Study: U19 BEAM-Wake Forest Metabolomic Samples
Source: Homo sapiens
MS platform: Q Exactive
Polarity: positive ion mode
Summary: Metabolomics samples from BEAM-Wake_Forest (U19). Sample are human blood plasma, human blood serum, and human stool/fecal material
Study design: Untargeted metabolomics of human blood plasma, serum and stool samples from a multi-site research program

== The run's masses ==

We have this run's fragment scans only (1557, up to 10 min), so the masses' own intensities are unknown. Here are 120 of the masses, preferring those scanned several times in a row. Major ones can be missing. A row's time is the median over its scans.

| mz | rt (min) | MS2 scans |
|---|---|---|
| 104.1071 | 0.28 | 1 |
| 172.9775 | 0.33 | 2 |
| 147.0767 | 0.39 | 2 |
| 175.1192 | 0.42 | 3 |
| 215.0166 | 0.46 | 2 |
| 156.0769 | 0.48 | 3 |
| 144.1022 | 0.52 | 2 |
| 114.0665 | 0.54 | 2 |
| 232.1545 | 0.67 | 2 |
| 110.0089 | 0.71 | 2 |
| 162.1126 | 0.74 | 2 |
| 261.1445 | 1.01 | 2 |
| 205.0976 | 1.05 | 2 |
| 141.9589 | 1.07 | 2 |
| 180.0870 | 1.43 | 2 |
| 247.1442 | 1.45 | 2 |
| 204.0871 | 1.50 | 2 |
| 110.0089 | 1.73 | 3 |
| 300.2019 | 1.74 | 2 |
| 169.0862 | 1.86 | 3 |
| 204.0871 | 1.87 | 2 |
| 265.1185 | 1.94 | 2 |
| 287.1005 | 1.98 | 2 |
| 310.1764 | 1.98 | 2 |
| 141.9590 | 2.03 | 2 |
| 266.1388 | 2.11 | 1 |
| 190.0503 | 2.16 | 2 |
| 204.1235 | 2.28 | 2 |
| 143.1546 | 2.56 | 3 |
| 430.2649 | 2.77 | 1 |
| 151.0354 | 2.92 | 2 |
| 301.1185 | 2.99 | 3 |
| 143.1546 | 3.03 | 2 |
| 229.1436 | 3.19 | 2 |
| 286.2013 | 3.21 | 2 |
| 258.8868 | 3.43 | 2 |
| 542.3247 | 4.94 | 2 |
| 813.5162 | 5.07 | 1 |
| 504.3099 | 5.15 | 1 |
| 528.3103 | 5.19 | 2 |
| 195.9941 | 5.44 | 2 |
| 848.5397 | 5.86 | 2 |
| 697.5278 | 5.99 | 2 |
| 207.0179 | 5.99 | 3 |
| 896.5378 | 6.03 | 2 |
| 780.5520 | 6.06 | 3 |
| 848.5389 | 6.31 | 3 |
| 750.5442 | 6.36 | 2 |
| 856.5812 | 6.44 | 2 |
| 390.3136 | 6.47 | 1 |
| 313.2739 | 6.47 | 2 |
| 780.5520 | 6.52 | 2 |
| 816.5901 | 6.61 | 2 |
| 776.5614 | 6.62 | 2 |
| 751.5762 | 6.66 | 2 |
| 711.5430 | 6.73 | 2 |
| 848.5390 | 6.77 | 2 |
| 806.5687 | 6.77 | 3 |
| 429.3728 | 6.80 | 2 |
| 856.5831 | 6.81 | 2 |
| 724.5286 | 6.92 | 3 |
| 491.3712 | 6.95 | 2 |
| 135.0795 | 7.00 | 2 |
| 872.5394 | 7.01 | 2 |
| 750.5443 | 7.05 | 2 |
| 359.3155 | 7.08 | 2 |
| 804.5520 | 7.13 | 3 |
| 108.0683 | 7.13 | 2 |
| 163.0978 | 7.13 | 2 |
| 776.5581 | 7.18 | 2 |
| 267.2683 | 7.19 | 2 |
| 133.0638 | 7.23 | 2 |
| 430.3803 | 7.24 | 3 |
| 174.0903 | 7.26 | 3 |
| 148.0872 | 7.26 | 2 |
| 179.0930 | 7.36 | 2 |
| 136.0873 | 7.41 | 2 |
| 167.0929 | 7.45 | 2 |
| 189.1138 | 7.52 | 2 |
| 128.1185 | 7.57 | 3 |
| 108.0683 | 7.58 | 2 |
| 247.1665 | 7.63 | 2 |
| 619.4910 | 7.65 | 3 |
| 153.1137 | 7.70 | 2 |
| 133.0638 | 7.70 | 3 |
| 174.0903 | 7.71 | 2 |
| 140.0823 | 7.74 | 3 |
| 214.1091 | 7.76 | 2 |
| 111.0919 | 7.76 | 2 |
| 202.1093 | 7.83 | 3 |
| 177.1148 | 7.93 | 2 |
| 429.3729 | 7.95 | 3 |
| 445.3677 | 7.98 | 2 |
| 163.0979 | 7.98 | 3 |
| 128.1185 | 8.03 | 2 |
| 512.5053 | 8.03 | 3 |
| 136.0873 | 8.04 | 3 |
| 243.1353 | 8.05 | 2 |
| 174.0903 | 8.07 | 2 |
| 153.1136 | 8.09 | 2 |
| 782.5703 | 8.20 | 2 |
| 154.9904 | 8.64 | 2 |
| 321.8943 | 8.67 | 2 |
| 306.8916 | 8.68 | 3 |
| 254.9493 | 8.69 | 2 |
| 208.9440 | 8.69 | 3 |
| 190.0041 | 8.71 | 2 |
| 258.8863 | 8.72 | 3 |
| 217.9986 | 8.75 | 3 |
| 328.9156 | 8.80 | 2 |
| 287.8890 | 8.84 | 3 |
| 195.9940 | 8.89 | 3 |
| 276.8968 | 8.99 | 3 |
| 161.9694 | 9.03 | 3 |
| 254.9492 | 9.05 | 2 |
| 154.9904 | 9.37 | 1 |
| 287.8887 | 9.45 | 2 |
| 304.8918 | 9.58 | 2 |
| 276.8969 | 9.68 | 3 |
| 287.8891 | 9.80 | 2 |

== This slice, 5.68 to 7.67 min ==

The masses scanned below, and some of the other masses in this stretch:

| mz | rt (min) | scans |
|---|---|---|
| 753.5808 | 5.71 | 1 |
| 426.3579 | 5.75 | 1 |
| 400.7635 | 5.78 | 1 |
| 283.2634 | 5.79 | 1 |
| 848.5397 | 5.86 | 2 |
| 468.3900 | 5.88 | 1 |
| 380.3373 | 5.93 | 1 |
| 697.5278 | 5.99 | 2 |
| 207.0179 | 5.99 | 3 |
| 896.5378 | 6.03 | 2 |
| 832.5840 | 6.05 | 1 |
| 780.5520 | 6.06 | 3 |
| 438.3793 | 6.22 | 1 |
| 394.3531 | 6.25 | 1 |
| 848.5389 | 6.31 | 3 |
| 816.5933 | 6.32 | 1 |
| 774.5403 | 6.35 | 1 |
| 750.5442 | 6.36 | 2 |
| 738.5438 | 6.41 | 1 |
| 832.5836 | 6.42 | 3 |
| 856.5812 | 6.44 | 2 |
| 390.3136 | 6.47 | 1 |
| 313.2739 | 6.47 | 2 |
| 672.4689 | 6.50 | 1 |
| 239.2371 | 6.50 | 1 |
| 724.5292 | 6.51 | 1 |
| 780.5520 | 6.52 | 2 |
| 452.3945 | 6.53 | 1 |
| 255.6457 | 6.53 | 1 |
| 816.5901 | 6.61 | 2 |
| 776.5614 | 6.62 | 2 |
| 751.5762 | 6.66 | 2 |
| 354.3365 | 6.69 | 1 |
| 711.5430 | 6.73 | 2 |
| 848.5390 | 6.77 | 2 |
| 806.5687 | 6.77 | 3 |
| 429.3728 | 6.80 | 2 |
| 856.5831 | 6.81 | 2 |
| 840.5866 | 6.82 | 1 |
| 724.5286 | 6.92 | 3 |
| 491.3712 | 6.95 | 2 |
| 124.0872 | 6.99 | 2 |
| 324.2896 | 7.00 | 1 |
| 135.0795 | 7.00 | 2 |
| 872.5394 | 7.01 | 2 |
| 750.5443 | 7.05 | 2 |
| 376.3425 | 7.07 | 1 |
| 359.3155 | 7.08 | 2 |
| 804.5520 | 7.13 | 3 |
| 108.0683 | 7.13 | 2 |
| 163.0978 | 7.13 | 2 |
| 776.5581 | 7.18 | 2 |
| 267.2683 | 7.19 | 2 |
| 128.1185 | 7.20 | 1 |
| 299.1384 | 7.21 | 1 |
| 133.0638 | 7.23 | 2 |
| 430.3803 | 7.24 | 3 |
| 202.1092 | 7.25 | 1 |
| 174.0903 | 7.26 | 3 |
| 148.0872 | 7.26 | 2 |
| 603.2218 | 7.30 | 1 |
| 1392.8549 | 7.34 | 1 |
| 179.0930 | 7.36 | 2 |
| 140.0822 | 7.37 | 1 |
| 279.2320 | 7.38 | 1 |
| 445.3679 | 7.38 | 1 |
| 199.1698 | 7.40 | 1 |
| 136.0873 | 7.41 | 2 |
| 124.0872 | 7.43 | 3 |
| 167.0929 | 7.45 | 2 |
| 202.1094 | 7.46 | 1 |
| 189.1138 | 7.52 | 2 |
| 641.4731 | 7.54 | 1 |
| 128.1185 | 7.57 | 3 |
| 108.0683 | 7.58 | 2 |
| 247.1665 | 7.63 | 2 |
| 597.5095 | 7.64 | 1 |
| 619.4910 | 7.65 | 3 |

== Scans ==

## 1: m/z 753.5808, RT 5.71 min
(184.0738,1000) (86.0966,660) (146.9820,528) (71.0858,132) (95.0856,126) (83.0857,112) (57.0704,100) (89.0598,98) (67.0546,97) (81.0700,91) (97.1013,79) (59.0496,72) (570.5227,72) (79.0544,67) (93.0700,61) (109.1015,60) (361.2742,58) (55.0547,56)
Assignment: Small ions: 109.1015 C8H13+, 97.1013 C7H13+, 95.0856 C7H11+, 93.0700 C7H9+, 89.0598 C4H9O2+, 86.0966 C5H12N+, 83.0857 C6H11+, 81.0700 C6H9+, 79.0544 C6H7+, 71.0858 C5H11+, 67.0546 C5H7+, 59.0496 C3H7O+, 57.0704 C4H9+, 55.0547 C4H7+.

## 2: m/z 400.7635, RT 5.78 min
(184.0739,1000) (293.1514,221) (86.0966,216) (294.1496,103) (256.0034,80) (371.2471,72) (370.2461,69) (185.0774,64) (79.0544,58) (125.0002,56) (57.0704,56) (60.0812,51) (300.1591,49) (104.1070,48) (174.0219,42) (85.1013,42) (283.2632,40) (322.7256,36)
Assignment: Small ions: 86.0966 C5H12N+, 79.0544 C6H7+, 60.0812 C3H10N+, 57.0704 C4H9+.

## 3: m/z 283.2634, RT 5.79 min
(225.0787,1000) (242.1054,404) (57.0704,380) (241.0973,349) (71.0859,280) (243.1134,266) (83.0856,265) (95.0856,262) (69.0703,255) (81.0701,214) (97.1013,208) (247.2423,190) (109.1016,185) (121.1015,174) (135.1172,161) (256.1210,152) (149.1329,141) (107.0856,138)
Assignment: Ion formula C18H35O2+; adduct and structure open.
Peak formulas, by exact mass: 247.2423 = C18H31+ loss of 2 H2O; 149.1329 = C11H17+; 135.1172 = C10H15+; 121.1015 = C9H13+; 109.1016 = C8H13+ loss of C10H22O2; 107.0856 = C8H11+; 97.1013 = C7H13+ loss of C11H22O2; 95.0856 = C7H11+ loss of C11H24O2; 83.0856 = C6H11+; 81.0701 = C6H9+; 71.0859 = C5H11+; 69.0703 = C5H9+; 57.0704 = C4H9+

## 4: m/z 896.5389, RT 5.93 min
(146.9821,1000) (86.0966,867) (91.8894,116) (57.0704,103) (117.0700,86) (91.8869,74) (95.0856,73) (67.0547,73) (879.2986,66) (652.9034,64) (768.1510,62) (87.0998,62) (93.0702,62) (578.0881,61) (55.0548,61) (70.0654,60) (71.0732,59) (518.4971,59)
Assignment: Small ions: 117.0700 C9H9+, 95.0856 C7H11+, 93.0702 C7H9+, 86.0966 C5H12N+, 70.0654 C4H8N+, 67.0547 C5H7+, 57.0704 C4H9+, 55.0548 C4H7+.

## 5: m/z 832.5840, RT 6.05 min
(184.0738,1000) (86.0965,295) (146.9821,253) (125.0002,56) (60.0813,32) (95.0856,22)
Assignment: Lipid PC 40:7 (C48H82NO8P, [M+H]+); chains and positions are not fixed.
Peak formulas, by exact mass: 184.0738 = C5H15NO4P+; 125.0002 = C2H6O4P+; 86.0965 = C5H12N+

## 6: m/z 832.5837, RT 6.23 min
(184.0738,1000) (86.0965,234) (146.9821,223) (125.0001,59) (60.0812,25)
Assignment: Lipid PC 40:7 (C48H82NO8P, [M+H]+); chains and positions are not fixed.
Peak formulas, by exact mass: 184.0738 = C5H15NO4P+; 125.0001 = C2H6O4P+; 86.0965 = C5H12N+

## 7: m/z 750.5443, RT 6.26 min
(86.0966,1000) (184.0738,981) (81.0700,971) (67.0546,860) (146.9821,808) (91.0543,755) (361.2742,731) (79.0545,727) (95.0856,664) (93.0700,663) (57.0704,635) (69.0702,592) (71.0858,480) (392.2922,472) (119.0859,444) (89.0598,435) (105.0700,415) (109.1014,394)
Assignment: Ion formula C43H77NO7P+; adduct and structure open. Class: Glycerophospholipids.
Peak formulas, by exact mass: 392.2922 = C20H43NO4P+; 361.2742 = C23H37O3+; 184.0738 = C5H15NO4P+; 119.0859 = C9H11+; 109.1014 = C8H13+; 105.0700 = C8H9+; 95.0856 = C7H11+; 93.0700 = C7H9+; 91.0543 = C7H7+; 86.0966 = C5H12N+; 81.0700 = C6H9+; 79.0545 = C6H7+; 71.0858 = C5H11+; 69.0702 = C5H9+; 67.0546 = C5H7+; 57.0704 = C4H9+

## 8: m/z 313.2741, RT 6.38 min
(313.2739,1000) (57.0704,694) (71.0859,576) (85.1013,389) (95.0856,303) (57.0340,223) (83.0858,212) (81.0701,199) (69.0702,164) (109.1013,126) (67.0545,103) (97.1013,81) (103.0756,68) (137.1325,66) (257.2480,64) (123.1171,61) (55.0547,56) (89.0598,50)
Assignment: Ion formula C19H37O3+; adduct and structure open. Class: Glycerolipids.
Peak formulas, by exact mass: 313.2739 = C19H37O3+ precursor; 257.2480 = C16H33O2+ loss of C3H4O; 137.1325 = C10H17+ loss of C9H20O3; 123.1171 = C9H15+ loss of C10H22O3; 109.1013 = C8H13+; 103.0756 = C5H11O2+; 97.1013 = C7H13+; 95.0856 = C7H11+; 85.1013 = C6H13+; 83.0858 = C6H11+; 81.0701 = C6H9+; 71.0859 = C5H11+; 69.0702 = C5H9+; 67.0545 = C5H7+; 57.0704 = C4H9+; 57.0340 = C3H5O+; 55.0547 = C4H7+

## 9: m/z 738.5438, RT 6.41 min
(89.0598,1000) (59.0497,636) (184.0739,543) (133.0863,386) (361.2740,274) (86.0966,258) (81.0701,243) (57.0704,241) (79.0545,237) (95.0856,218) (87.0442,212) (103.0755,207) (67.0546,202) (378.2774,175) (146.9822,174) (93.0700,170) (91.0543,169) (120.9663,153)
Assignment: Ion formula probably C42H77NO7P+. Class: Glycerophospholipids.
Peak formulas, by exact mass: 378.2774 = C19H41NO4P+; 361.2740 = C23H37O3+; 184.0739 = C5H15NO4P+; 103.0755 = C5H11O2+; 95.0856 = C7H11+; 93.0700 = C7H9+; 91.0543 = C7H7+; 87.0442 = C4H7O2+; 86.0966 = C5H12N+; 81.0701 = C6H9+; 79.0545 = C6H7+; 67.0546 = C5H7+; 59.0497 = C3H7O+; 57.0704 = C4H9+

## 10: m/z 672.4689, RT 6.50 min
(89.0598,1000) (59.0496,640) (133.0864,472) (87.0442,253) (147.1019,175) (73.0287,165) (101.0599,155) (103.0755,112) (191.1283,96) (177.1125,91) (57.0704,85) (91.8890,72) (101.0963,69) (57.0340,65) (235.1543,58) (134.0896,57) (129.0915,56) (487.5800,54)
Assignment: Formula candidates: C36H66NO10+ 0.77. Top candidate: [M+NH4]+ of C36H62O10. Assuming C36H66NO10+: fragment formulas: 235.1543 C11H23O5+, 191.1283 C9H19O4+, 147.1019 C7H15O3+, 129.0915 C7H13O2+, 103.0755 C5H11O2+, 101.0963 C6H13O+, 101.0599 C5H9O2+, 87.0442 C4H7O2+, 73.0287 C3H5O2+, 59.0496 C3H7O+, 57.0704 C4H9+, 57.0340 C3H5O+.

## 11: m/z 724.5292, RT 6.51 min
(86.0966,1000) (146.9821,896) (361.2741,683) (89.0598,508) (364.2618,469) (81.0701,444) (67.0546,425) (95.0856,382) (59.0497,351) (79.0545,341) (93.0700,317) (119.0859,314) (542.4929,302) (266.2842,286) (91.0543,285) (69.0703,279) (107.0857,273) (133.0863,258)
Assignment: Ion formula C41H75NO7P+; adduct and structure open. Class: Glycerophospholipids. A better scan would help confirm this.
Peak formulas, by exact mass: 542.4929 = C36H64NO2+ loss of C5H11O5P; 364.2618 = C18H39NO4P+; 361.2741 = C23H37O3+; 266.2842 = C18H36N+; 119.0859 = C9H11+; 107.0857 = C8H11+; 95.0856 = C7H11+; 93.0700 = C7H9+; 91.0543 = C7H7+; 86.0966 = C5H12N+; 81.0701 = C6H9+; 79.0545 = C6H7+; 69.0703 = C5H9+; 67.0546 = C5H7+; 59.0497 = C3H7O+

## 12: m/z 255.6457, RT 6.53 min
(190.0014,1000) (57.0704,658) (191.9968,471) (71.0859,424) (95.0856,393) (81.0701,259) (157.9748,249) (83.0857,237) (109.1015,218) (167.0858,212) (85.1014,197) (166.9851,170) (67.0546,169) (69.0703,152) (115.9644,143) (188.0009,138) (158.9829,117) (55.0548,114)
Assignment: Small ions: 55.0548 C4H7+.

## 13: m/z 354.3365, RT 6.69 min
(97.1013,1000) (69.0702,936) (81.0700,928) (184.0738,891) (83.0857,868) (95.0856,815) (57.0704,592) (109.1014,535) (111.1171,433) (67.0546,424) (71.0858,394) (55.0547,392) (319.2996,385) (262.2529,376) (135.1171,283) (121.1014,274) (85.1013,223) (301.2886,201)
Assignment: Formula candidates: C22H44NO2+ 0.78. Top candidate: [M+H]+ of C22H43NO2. Assuming C22H44NO2+: assigned ions: 319.2996 C22H39O+, 301.2886 C22H37+, 135.1171 C10H15+, 121.1014 C9H13+, 111.1171 C8H15+, 109.1014 C8H13+, 97.1013 C7H13+, 95.0856 C7H11+, 85.1013 C6H13+, 83.0857 C6H11+, 81.0700 C6H9+, 71.0858 C5H11+, 69.0702 C5H9+, 67.0546 C5H7+, 57.0704 C4H9+, 55.0547 C4H7+. Losses from the precursor: H2O + NH3 to 319.2996.

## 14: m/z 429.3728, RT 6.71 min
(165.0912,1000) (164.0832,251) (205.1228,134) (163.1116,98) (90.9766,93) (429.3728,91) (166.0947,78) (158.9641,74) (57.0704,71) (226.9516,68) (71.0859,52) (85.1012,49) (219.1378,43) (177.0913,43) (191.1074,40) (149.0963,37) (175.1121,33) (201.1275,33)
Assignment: Ion formula C29H49O2+; adduct and structure open. Class: Prenol lipids.
Chance of each structure for C29H48O2 [M+H]+: 26% Cc1c(C)c2c(c(C)c1O)CCC(C)(C=CCC(C)CCCC(C)CCCC(C)C)O2; 74% other
Peak formulas, by exact mass: 429.3728 = C29H49O2+ precursor; 219.1378 = C14H19O2+; 205.1228 = C13H17O2+; 177.0913 = C11H13O2+; 165.0912 = C10H13O2+; 164.0832 = C10H12O2+•; 163.1116 = C11H15O+; 85.1012 = C6H13+; 71.0859 = C5H11+; 57.0704 = C4H9+

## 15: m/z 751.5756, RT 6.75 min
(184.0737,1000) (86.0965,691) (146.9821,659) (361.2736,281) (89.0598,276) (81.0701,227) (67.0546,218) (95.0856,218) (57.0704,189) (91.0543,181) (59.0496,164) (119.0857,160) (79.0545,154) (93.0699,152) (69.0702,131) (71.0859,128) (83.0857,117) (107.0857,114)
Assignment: Ion formula probably C41H81N2NaO6P+.
Peak formulas, by exact mass: 361.2736 = C23H37O3+; 146.9821 = C2H5NaO4P+; 119.0857 = C9H11+; 107.0857 = C8H11+; 95.0856 = C7H11+; 93.0699 = C7H9+; 91.0543 = C7H7+; 86.0965 = C5H12N+; 83.0857 = C6H11+; 81.0701 = C6H9+; 79.0545 = C6H7+; 71.0859 = C5H11+; 69.0702 = C5H9+; 67.0546 = C5H7+; 59.0496 = C3H7O+; 57.0704 = C4H9+

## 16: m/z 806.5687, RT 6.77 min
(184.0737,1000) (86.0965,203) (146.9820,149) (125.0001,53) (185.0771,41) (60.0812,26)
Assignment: Lipid PC 38:6 (C46H80NO8P, [M+H]+); chains and positions are not fixed.
Peak formulas, by exact mass: 184.0737 = C5H15NO4P+; 125.0001 = C2H6O4P+; 86.0965 = C5H12N+

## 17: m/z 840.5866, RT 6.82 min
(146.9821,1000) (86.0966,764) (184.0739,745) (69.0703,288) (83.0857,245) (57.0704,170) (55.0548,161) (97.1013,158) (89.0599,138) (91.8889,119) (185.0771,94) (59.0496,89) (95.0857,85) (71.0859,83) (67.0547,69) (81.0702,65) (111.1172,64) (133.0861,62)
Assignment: A weak lead: PC O-40:7, C48H84NO7P, [M+Na]+.
Peak formulas, by exact mass: 146.9821 = C2H5NaO4P+; 111.1172 = C8H15+; 97.1013 = C7H13+; 95.0857 = C7H11+; 86.0966 = C5H12N+; 83.0857 = C6H11+; 81.0702 = C6H9+; 71.0859 = C5H11+; 69.0703 = C5H9+; 67.0547 = C5H7+; 59.0496 = C3H7O+; 57.0704 = C4H9+; 55.0548 = C4H7+

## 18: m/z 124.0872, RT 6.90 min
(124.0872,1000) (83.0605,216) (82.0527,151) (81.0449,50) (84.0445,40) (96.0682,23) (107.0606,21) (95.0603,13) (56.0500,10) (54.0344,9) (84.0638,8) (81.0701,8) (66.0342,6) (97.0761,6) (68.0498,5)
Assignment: Ion formula C6H10N3+; adduct and structure open.
Peak formulas, by exact mass: 124.0872 = C6H10N3+ precursor; 107.0606 = C6H7N2+ loss of NH3; 95.0603 = C5H7N2+ loss of CH3N; 83.0605 = C4H7N2+ loss of C2H3N; 81.0449 = C4H5N2+ loss of C2H5N; 56.0500 = C3H6N+ loss of C3H4N2; 54.0344 = C3H4N+ loss of C3H6N2

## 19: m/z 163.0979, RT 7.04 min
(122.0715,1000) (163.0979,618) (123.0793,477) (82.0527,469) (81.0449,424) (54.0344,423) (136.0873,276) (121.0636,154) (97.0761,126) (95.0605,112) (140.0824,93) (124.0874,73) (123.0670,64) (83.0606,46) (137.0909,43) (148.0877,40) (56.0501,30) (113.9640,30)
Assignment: Ion formula C8H11N4+; adduct and structure open.
Peak formulas, by exact mass: 163.0979 = C8H11N4+ precursor; 136.0873 = C7H10N3+ loss of HCN; 124.0874 = C6H10N3+ loss of C2HN; 123.0793 = C6H9N3+•; 123.0670 = C5H7N4+ loss of C3H4; 122.0715 = C6H8N3+ loss of C2H3N; 121.0636 = C6H7N3+•; 97.0761 = C5H9N2+ loss of C3H2N2; 95.0605 = C5H7N2+ loss of C3H4N2; 83.0606 = C4H7N2+ loss of C4H4N2; 81.0449 = C4H5N2+ loss of C4H6N2; 54.0344 = C3H4N+ loss of C5H7N3

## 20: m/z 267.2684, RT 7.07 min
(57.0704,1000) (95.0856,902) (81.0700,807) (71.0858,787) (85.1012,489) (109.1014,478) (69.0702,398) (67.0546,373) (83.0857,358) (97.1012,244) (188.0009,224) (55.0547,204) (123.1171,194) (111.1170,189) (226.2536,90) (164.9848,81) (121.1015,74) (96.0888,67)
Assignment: Ion formula C18H35O+; adduct and structure open. Class: Fatty Acyls.
Peak formulas, by exact mass: 123.1171 = C9H15+ loss of C9H20O; 121.1015 = C9H13+; 111.1170 = C8H15+ loss of C10H20O; 109.1014 = C8H13+ loss of C10H22O; 97.1012 = C7H13+ loss of C11H22O; 95.0856 = C7H11+ loss of C11H24O; 85.1012 = C6H13+ loss of C12H22O; 83.0857 = C6H11+ loss of C12H24O; 81.0700 = C6H9+ loss of C12H26O; 71.0858 = C5H11+ loss of C13H24O; 69.0702 = C5H9+ loss of C13H26O; 67.0546 = C5H7+; 57.0704 = C4H9+; 55.0547 = C4H7+

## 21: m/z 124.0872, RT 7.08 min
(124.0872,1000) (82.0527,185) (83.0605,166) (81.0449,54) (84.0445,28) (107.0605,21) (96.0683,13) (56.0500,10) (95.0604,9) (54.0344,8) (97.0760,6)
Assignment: Ion formula C6H10N3+; adduct and structure open.
Peak formulas, by exact mass: 124.0872 = C6H10N3+ precursor; 107.0605 = C6H7N2+ loss of NH3; 95.0604 = C5H7N2+ loss of CH3N; 83.0605 = C4H7N2+ loss of C2H3N; 81.0449 = C4H5N2+ loss of C2H5N; 56.0500 = C3H6N+ loss of C3H4N2; 54.0344 = C3H4N+ loss of C3H6N2

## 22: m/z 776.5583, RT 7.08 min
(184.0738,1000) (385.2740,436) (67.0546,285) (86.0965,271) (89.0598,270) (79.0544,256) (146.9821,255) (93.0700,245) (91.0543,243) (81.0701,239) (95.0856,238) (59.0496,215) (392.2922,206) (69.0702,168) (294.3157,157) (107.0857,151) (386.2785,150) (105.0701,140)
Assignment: Ion formula probably C45H79NO7P+. Class: Glycerophospholipids.
Peak formulas, by exact mass: 392.2922 = C20H43NO4P+; 385.2740 = C25H37O3+; 294.3157 = C20H40N+; 184.0738 = C5H15NO4P+; 107.0857 = C8H11+; 105.0701 = C8H9+; 95.0856 = C7H11+; 93.0700 = C7H9+; 91.0543 = C7H7+; 86.0965 = C5H12N+; 81.0701 = C6H9+; 79.0544 = C6H7+; 69.0702 = C5H9+; 67.0546 = C5H7+; 59.0496 = C3H7O+

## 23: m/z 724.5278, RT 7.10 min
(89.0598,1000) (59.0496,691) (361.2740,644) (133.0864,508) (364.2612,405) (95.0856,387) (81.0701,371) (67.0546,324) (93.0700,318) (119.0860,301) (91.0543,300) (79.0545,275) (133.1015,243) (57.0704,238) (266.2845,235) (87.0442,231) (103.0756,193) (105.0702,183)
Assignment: Ion formula C41H75NO7P+; adduct and structure open. Class: Glycerophospholipids.
Peak formulas, by exact mass: 364.2612 = C18H39NO4P+; 361.2740 = C23H37O3+; 266.2845 = C18H36N+; 133.1015 = C10H13+; 119.0860 = C9H11+; 105.0702 = C8H9+; 103.0756 = C5H11O2+; 95.0856 = C7H11+; 93.0700 = C7H9+; 91.0543 = C7H7+; 87.0442 = C4H7O2+; 81.0701 = C6H9+; 79.0545 = C6H7+; 67.0546 = C5H7+; 59.0496 = C3H7O+; 57.0704 = C4H9+

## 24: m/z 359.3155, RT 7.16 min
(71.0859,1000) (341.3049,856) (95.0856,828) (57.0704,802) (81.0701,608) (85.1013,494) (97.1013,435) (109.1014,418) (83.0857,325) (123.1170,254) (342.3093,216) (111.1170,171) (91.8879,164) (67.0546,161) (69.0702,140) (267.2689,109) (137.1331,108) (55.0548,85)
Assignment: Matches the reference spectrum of MG 18:0: C21H42O4, ion [M+H]+. (monoacylglycerol).
Peak formulas, by exact mass: 341.3049 = C21H41O3+ loss of H2O; 267.2689 = C18H35O+ loss of C3H8O3; 137.1331 = C10H17+; 123.1170 = C9H15+; 111.1170 = C8H15+; 109.1014 = C8H13+; 97.1013 = C7H13+; 95.0856 = C7H11+; 85.1013 = C6H13+; 83.0857 = C6H11+; 81.0701 = C6H9+; 71.0859 = C5H11+; 69.0702 = C5H9+; 67.0546 = C5H7+; 57.0704 = C4H9+; 55.0548 = C4H7+

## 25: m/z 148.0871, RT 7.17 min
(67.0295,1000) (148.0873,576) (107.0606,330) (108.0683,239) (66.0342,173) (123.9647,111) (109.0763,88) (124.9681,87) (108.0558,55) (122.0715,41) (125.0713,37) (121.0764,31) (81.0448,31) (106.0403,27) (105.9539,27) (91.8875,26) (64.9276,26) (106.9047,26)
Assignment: Ion formula C8H10N3+; adduct and structure open.
Peak formulas, by exact mass: 148.0873 = C8H10N3+ precursor; 122.0715 = C6H8N3+ loss of C2H2; 109.0763 = C6H9N2+ loss of C2HN; 108.0683 = C6H8N2+•; 108.0558 = C5H6N3+ loss of C3H4; 107.0606 = C6H7N2+ loss of C2H3N; 67.0295 = C3H3N2+ loss of C5H7N; 66.0342 = C4H4N+ loss of C4H6N2

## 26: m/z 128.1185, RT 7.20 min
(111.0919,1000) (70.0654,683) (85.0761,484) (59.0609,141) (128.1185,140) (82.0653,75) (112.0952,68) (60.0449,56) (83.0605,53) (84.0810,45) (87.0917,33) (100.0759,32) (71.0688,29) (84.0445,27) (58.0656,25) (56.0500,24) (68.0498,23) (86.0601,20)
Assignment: Ion formula C6H14N3+; adduct and structure open.
Chance of each structure for C6H13N3 [M+H]+: 10% 2-(2-methyl-4,5-dihydroimidazol-1-yl)ethanamine, CC1=NCCN1CCN; 90% other
Peak formulas, by exact mass: 128.1185 = C6H14N3+ precursor; 111.0919 = C6H11N2+ loss of NH3; 85.0761 = C4H9N2+ loss of C2H5N; 84.0810 = C5H10N+ loss of CH4N2; 83.0605 = C4H7N2+ loss of C2H7N; 82.0653 = C5H8N+ loss of CH6N2; 70.0654 = C4H8N+ loss of C2H6N2; 59.0609 = C2H7N2+ loss of C4H7N

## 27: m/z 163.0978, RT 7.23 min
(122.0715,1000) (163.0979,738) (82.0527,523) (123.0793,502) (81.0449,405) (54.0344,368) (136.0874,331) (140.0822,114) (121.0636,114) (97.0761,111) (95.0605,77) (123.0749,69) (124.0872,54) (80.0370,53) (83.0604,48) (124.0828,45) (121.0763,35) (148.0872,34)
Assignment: Ion formula C8H11N4+; adduct and structure open.
Peak formulas, by exact mass: 163.0979 = C8H11N4+ precursor; 136.0874 = C7H10N3+ loss of HCN; 124.0872 = C6H10N3+ loss of C2HN; 123.0793 = C6H9N3+•; 122.0715 = C6H8N3+ loss of C2H3N; 121.0636 = C6H7N3+•; 97.0761 = C5H9N2+ loss of C3H2N2; 95.0605 = C5H7N2+ loss of C3H4N2; 83.0604 = C4H7N2+ loss of C4H4N2; 81.0449 = C4H5N2+ loss of C4H6N2; 54.0344 = C3H4N+ loss of C5H7N3

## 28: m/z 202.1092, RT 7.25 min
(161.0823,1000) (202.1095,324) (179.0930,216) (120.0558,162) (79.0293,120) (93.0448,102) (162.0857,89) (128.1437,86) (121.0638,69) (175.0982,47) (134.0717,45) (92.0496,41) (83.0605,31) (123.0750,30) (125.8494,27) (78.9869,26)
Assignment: Ion formula C10H12N5+; adduct and structure open.
Peak formulas, by exact mass: 202.1095 = C10H12N5+ precursor; 175.0982 = C9H11N4+ loss of HCN; 161.0823 = C8H9N4+ loss of C2H3N; 134.0717 = C7H8N3+ loss of C3H4N2; 120.0558 = C6H6N3+ loss of C4H6N2; 93.0448 = C5H5N2+ loss of C5H7N3; 92.0496 = C6H6N+ loss of C4H6N4; 79.0293 = C4H3N2+ loss of C6H9N3

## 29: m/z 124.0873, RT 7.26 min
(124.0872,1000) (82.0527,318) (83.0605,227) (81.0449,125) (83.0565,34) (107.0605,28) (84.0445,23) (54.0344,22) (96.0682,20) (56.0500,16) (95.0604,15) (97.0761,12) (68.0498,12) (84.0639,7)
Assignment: Ion formula C6H10N3+; adduct and structure open.
Peak formulas, by exact mass: 124.0872 = C6H10N3+ precursor; 107.0605 = C6H7N2+ loss of NH3; 95.0604 = C5H7N2+ loss of CH3N; 83.0605 = C4H7N2+ loss of C2H3N; 81.0449 = C4H5N2+ loss of C2H5N; 56.0500 = C3H6N+ loss of C3H4N2; 54.0344 = C3H4N+ loss of C3H6N2

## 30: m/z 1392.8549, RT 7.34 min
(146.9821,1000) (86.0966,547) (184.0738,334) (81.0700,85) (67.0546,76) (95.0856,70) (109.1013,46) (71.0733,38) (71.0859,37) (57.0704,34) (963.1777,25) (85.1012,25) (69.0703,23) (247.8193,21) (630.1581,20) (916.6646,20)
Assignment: Small ions: 95.0856 C7H11+, 86.0966 C5H12N+, 81.0700 C6H9+, 67.0546 C5H7+.

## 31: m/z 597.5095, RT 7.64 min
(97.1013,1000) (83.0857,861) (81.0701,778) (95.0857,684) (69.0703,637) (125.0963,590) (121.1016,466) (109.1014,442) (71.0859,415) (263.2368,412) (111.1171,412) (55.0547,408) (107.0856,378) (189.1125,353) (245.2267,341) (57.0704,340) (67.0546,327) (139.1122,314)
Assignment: Ion formula C36H69O6+; adduct and structure open. Class: Fatty Acyls.
Peak formulas, by exact mass: 263.2368 = C18H31O+; 245.2267 = C18H29+; 189.1125 = C9H17O4+; 139.1122 = C9H15O+; 125.0963 = C8H13O+; 121.1016 = C9H13+; 111.1171 = C8H15+; 109.1014 = C8H13+; 107.0856 = C8H11+; 97.1013 = C7H13+; 95.0857 = C7H11+; 83.0857 = C6H11+; 81.0701 = C6H9+; 71.0859 = C5H11+; 69.0703 = C5H9+; 67.0546 = C5H7+; 57.0704 = C4H9+; 55.0547 = C4H7+

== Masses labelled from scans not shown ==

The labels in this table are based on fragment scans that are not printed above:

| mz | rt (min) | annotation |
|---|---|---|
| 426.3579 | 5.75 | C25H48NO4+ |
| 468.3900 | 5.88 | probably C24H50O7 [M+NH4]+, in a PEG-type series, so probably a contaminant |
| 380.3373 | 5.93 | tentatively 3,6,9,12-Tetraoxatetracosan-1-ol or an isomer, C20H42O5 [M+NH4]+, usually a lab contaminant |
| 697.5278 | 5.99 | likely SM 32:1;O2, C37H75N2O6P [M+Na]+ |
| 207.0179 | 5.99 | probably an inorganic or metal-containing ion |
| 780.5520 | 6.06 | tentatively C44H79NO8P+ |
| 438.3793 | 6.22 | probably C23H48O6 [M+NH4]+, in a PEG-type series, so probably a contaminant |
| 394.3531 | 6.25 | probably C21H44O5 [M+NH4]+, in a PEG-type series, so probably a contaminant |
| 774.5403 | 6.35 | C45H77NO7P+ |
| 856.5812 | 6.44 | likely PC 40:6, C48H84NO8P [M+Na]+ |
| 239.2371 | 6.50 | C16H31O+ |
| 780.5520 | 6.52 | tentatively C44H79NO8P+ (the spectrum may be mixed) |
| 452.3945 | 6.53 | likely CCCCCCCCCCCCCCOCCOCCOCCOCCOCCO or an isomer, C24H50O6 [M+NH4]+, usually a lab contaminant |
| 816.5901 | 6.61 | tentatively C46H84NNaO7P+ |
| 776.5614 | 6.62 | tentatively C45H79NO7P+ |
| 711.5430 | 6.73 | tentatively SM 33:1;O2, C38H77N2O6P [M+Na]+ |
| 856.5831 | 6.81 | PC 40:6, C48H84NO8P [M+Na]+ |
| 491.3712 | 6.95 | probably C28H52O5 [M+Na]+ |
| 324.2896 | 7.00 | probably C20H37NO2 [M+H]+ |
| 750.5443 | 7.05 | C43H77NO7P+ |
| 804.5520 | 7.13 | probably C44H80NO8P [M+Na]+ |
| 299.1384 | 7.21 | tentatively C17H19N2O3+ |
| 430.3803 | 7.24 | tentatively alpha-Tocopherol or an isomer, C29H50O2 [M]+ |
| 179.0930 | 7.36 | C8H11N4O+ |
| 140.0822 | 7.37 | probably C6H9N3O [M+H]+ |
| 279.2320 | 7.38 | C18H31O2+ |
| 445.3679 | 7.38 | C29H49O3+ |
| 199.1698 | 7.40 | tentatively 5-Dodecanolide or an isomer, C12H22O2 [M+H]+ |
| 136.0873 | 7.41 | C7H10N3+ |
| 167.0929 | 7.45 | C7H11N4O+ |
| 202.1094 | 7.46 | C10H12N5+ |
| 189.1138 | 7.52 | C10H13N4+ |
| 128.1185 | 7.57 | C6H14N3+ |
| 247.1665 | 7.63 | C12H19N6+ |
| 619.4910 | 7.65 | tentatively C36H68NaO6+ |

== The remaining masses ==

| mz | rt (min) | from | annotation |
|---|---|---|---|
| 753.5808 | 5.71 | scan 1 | unknown |
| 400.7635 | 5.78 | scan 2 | unknown |
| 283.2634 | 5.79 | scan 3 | C18H35O2+ |
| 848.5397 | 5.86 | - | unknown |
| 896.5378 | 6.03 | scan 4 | unknown |
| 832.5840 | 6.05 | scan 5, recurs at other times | PC 40:7, C48H82NO8P [M+H]+ (perhaps background, or a peak's tail) |
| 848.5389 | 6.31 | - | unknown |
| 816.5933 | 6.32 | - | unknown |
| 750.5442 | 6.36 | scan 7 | C43H77NO7P+ |
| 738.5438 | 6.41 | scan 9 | tentatively C42H77NO7P+ |
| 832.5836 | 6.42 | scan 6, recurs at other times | PC 40:7, C48H82NO8P [M+H]+ (perhaps background, or a peak's tail) |
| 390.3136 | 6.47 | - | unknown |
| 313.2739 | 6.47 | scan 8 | C19H37O3+ |
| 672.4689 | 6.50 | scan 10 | unknown |
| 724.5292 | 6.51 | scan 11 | probably C41H75NO7P+ |
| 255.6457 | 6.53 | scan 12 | unknown |
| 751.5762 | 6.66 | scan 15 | tentatively C41H81N2NaO6P+ |
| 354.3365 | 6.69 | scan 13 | unknown |
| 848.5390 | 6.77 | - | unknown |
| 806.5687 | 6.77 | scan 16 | PC 38:6, C46H80NO8P [M+H]+ |
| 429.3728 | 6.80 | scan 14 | C29H49O2+ |
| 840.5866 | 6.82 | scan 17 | tentatively PC O-40:7, C48H84NO7P [M+Na]+ |
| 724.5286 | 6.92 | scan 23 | C41H75NO7P+ |
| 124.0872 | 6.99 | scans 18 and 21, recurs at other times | C6H10N3+ (perhaps background, or a peak's tail) |
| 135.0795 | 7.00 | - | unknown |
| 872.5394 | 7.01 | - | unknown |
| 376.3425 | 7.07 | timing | probably [M+NH4]+ of the molecule that gives 359.3155 (putatively MG 18:0) |
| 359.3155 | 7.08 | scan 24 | putatively MG 18:0, C21H42O4 [M+H]+ |
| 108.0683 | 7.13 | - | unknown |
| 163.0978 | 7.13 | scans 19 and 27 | C8H11N4+ |
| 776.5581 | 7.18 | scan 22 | tentatively C45H79NO7P+ |
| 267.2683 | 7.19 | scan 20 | C18H35O+ |
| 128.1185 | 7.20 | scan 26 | C6H14N3+ |
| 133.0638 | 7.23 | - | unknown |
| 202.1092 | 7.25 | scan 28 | C10H12N5+ |
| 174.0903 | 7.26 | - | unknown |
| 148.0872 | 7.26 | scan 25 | C8H10N3+ |
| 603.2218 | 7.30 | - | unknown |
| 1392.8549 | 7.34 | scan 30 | unknown |
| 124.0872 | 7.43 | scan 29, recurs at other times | C6H10N3+ (perhaps background, or a peak's tail) |
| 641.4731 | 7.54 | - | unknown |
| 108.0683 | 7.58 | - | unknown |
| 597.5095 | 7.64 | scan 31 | C36H69O6+ |

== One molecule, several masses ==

- At 7.08 min, 2 masses probably come from one molecule, putatively MG 18:0 (C21H42O4): 359.3155 [M+H]+ and 376.3425 [M+NH4]+.